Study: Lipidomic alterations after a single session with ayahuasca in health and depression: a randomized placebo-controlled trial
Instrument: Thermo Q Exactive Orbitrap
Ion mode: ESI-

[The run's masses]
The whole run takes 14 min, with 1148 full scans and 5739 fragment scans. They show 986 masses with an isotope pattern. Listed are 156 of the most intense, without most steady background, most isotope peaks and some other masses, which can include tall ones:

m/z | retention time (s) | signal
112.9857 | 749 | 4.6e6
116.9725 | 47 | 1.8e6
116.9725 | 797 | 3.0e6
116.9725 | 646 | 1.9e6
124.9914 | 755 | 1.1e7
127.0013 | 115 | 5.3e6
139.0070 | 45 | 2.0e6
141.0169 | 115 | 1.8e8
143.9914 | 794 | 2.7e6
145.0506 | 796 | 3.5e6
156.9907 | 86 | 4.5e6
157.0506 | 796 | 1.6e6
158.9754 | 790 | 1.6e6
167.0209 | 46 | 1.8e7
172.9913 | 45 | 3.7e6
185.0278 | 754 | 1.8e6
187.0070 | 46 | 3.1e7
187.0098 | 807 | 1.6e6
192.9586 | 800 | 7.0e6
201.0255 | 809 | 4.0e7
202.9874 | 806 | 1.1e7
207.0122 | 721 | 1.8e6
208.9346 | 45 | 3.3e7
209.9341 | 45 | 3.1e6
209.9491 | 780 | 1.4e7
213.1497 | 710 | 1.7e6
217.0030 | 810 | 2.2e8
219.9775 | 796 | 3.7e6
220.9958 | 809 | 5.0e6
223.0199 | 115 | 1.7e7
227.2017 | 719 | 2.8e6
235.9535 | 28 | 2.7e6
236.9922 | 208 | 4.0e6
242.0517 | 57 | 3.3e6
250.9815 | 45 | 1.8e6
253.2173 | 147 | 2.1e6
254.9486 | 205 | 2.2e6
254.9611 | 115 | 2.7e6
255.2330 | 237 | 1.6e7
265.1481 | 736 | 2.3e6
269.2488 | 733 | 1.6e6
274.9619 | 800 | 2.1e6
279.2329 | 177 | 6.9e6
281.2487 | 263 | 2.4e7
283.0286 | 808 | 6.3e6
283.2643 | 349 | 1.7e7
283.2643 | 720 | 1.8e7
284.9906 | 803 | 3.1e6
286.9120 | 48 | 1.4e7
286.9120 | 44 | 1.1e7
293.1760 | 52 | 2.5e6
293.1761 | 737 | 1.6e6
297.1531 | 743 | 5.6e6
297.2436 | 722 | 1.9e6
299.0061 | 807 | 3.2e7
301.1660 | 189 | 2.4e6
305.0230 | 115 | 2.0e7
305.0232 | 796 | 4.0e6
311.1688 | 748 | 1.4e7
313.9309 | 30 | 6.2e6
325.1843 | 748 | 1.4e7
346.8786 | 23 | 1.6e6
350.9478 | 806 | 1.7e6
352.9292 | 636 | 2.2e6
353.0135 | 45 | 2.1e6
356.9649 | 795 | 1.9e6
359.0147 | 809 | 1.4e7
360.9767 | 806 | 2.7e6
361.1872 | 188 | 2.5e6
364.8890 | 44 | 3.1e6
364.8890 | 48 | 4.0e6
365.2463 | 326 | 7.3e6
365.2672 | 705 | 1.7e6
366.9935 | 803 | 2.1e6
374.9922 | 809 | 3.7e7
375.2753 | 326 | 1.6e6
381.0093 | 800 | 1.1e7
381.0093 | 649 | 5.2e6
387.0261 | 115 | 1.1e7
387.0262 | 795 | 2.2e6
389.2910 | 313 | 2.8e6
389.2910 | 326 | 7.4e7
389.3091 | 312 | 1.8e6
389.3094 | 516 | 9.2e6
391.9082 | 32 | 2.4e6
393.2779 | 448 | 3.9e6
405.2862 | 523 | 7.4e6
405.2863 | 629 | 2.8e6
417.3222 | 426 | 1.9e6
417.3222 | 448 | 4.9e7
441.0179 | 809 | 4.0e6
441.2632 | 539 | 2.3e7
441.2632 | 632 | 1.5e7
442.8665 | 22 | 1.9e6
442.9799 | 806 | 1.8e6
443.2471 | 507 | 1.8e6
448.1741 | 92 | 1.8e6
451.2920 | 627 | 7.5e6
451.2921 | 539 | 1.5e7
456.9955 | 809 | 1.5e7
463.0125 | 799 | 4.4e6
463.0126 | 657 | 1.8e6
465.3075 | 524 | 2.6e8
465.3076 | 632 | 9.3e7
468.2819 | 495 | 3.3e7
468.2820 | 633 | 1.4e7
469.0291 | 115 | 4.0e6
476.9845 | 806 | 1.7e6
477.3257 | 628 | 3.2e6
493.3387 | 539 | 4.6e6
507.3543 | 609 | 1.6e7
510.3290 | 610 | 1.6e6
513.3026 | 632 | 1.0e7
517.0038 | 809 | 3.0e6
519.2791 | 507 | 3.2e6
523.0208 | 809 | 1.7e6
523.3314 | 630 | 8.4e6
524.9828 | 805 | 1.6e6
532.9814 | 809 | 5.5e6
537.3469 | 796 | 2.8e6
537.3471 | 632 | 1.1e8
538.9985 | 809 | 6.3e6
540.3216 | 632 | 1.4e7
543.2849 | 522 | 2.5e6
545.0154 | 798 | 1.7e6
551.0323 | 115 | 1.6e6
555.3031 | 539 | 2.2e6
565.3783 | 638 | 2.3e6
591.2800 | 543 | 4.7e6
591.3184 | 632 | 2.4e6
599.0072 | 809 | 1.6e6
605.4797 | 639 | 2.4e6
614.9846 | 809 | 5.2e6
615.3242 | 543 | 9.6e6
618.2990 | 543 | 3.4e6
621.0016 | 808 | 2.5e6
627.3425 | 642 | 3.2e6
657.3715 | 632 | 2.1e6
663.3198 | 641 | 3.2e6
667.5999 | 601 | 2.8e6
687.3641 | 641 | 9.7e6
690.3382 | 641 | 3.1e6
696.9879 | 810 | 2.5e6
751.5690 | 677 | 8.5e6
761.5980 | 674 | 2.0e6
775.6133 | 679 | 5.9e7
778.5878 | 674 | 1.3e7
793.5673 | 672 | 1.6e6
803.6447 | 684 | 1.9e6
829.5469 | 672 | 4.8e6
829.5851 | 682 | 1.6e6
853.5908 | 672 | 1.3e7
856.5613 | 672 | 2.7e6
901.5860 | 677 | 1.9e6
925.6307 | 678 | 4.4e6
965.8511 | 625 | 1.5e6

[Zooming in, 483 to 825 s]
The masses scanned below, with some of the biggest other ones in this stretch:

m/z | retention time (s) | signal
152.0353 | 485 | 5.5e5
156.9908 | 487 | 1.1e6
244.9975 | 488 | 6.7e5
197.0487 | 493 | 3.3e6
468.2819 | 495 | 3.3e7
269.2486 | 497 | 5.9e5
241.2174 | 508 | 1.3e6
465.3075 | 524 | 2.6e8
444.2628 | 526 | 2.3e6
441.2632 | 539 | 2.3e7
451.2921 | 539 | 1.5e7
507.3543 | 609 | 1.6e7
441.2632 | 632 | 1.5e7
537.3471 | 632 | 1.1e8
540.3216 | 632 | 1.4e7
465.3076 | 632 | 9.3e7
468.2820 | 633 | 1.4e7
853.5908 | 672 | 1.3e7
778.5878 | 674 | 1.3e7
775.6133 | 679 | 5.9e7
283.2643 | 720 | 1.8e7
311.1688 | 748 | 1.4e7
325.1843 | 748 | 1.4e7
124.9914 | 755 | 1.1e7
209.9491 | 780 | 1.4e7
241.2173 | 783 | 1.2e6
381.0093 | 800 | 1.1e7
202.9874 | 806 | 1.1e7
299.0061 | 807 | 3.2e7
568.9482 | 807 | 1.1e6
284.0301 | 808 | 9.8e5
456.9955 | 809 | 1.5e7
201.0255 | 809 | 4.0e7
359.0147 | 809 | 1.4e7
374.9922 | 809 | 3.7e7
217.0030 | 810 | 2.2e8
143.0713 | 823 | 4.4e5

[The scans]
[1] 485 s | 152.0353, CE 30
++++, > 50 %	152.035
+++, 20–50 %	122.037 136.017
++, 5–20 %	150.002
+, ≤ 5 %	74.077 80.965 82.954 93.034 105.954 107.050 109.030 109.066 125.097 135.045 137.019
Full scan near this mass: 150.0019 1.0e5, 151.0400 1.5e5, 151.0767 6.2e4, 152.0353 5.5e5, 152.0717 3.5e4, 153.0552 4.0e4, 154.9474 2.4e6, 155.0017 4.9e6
[M-H]- of C7H7NO3; a weak lead is 4-methyl-2-nitrophenol, Cc1ccc(O)c([N+](=O)[O-])c1 or something close to it.

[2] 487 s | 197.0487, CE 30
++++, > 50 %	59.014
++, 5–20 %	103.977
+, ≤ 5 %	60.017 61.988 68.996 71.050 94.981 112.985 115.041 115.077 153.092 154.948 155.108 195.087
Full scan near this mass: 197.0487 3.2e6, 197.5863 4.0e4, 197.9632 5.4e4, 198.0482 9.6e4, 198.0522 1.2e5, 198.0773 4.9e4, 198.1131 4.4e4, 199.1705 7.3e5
Formula candidates: C6H13O5S- 0.85; C8H10N2O2P- 0.08. Top candidate: [M-H]- of C6H14O5S. By mass alone: 59.014 C2H3O2-.

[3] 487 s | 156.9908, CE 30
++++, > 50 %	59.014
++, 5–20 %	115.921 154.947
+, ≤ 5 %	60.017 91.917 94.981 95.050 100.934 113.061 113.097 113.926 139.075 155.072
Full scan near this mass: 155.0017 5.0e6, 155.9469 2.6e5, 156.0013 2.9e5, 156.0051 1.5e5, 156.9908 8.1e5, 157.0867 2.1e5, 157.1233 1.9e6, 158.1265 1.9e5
Losses from the precursor: H3PO4 to 59.014. By mass alone: 59.014 C2H3O2-. The spectrum may be mixed.

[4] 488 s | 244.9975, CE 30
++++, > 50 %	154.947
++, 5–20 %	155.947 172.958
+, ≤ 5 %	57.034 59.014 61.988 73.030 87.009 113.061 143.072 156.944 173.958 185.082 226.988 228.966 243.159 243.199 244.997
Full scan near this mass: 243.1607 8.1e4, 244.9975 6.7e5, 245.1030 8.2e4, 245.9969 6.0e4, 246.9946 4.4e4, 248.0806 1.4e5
Reads as inorganic or metal-containing ion. Confidence 0.80.

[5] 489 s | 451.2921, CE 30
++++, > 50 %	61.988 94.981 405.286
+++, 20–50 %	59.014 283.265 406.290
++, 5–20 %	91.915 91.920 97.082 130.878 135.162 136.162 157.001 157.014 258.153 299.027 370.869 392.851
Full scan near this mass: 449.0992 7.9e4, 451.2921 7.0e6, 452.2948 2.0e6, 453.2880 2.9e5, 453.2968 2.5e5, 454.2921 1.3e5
Losses from the precursor: CH2O2 to 405.286. By mass alone: 157.014 C6H5O5-, 59.014 C2H3O2-.

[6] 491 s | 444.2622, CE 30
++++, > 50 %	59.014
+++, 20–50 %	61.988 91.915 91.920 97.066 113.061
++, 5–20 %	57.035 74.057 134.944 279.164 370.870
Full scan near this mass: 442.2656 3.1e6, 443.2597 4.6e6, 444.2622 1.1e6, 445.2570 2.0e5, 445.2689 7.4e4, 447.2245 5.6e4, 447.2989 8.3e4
By mass alone: 113.061 C6H9O2-, 97.066 C6H9O-, 59.014 C2H3O2-, 57.035 C3H5O-.

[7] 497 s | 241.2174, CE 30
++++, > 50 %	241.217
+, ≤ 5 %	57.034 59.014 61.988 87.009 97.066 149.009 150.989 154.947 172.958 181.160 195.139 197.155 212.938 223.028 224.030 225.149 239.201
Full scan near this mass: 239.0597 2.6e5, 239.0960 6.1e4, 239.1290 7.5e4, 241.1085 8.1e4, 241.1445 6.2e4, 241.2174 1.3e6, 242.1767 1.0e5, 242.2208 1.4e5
Ion formula probably C15H29O2-.

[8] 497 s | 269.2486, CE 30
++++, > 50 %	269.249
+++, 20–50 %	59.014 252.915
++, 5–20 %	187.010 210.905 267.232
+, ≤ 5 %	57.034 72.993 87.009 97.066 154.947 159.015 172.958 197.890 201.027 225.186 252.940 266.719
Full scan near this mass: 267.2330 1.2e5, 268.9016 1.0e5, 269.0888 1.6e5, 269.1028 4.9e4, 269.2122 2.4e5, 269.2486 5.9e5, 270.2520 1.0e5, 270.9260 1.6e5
Likely formula C17H34O2 ([M-H]-, ion C17H33O2-).

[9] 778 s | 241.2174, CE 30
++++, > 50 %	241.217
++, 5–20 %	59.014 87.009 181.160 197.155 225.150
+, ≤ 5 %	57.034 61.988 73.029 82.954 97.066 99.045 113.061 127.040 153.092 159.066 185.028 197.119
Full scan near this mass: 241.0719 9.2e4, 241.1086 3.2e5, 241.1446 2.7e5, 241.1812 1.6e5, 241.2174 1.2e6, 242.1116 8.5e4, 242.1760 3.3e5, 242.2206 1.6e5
Ion formula C15H29O2-; adduct and structure open. Confidence 0.96.
Fragment ions:
m/z 57.034 C3H5O-
m/z 59.014 C2H3O2-
m/z 73.029 C3H5O2-
m/z 97.066 C6H9O-
m/z 99.045 C5H7O2-
m/z 113.061 C6H9O2-
m/z 181.160 C12H21O- (loss of C3H8O)
m/z 197.155 C12H21O2- (loss of C3H8)
m/z 241.217 precursor

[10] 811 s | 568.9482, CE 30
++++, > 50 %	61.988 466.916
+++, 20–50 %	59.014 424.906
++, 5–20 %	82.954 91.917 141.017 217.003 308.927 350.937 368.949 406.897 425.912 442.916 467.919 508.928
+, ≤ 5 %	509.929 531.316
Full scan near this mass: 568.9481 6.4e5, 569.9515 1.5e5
Reads as inorganic or metal-containing ion. Confidence 0.80.

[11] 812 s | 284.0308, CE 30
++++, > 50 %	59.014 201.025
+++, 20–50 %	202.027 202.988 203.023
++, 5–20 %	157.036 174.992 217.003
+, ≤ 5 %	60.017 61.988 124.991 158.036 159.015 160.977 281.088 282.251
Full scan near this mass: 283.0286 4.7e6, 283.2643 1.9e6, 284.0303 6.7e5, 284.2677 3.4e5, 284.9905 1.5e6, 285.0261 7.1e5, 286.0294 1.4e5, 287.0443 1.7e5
Formula candidates: C4H16NO9P2- 0.08. By mass alone: 59.014 C2H3O2-. The spectrum may be mixed.

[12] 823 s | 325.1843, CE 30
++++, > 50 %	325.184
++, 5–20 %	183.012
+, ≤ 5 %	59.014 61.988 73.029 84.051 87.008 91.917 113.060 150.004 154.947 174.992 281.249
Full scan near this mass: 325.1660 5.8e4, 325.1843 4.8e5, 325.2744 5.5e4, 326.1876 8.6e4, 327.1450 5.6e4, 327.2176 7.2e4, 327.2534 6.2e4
Ion formula probably C18H29O3S-. Confidence 0.72.
Fragment ions:
m/z 59.014 C2H3O2-
m/z 73.029 C3H5O2-
m/z 87.008 C3H3O3-
m/z 113.060 C6H9O2-
m/z 183.012 C8H7O3S-
m/z 325.184 precursor

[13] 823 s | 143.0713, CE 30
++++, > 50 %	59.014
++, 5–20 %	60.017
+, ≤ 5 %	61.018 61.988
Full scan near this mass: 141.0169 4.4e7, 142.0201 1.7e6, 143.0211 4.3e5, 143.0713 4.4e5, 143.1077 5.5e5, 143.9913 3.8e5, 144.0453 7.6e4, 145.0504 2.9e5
Likely formula C7H12O3 ([M-H]-, ion C7H11O3-). Confidence 0.89. The spectrum may be mixed.
Fragment ions:
m/z 59.014 C2H3O2- (loss of C5H8O)

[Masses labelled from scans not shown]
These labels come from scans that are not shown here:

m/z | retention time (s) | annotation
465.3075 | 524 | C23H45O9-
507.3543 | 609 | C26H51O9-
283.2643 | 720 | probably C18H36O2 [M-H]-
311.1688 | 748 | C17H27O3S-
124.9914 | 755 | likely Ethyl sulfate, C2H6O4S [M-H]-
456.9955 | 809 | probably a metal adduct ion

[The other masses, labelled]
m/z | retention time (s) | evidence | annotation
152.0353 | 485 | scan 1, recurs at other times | tentatively 4-methyl-2-nitrophenol or an isomer, C7H7NO3 [M-H]- (perhaps background, or a peak's tail)
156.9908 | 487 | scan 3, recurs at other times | unlabelled (perhaps background, or a peak's tail)
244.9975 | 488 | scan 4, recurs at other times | probably an inorganic or metal-containing ion (perhaps background, or a peak's tail)
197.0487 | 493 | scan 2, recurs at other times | unlabelled (perhaps background, or a peak's tail)
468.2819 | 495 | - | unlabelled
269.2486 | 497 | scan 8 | probably C17H34O2 [M-H]-
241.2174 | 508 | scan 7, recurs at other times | tentatively C15H29O2- (perhaps background, or a peak's tail)
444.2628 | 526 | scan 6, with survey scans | probably an isotope peak of 441.2632
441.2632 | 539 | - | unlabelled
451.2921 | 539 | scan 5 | unlabelled
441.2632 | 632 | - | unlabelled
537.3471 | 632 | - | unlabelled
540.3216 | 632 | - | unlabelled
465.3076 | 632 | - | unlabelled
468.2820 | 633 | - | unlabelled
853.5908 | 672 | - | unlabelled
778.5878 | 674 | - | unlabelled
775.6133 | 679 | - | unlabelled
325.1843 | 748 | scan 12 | tentatively C18H29O3S-
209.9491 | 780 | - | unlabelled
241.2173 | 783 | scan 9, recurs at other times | C15H29O2- (perhaps background, or a peak's tail)
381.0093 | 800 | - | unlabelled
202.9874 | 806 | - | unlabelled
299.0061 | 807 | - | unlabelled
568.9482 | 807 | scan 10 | probably an inorganic or metal-containing ion
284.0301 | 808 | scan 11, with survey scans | probably an isotope peak of 283.0286
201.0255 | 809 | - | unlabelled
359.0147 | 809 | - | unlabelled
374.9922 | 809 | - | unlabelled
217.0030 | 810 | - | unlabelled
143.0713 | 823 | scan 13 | probably C7H12O3 [M-H]- (the spectrum may be mixed)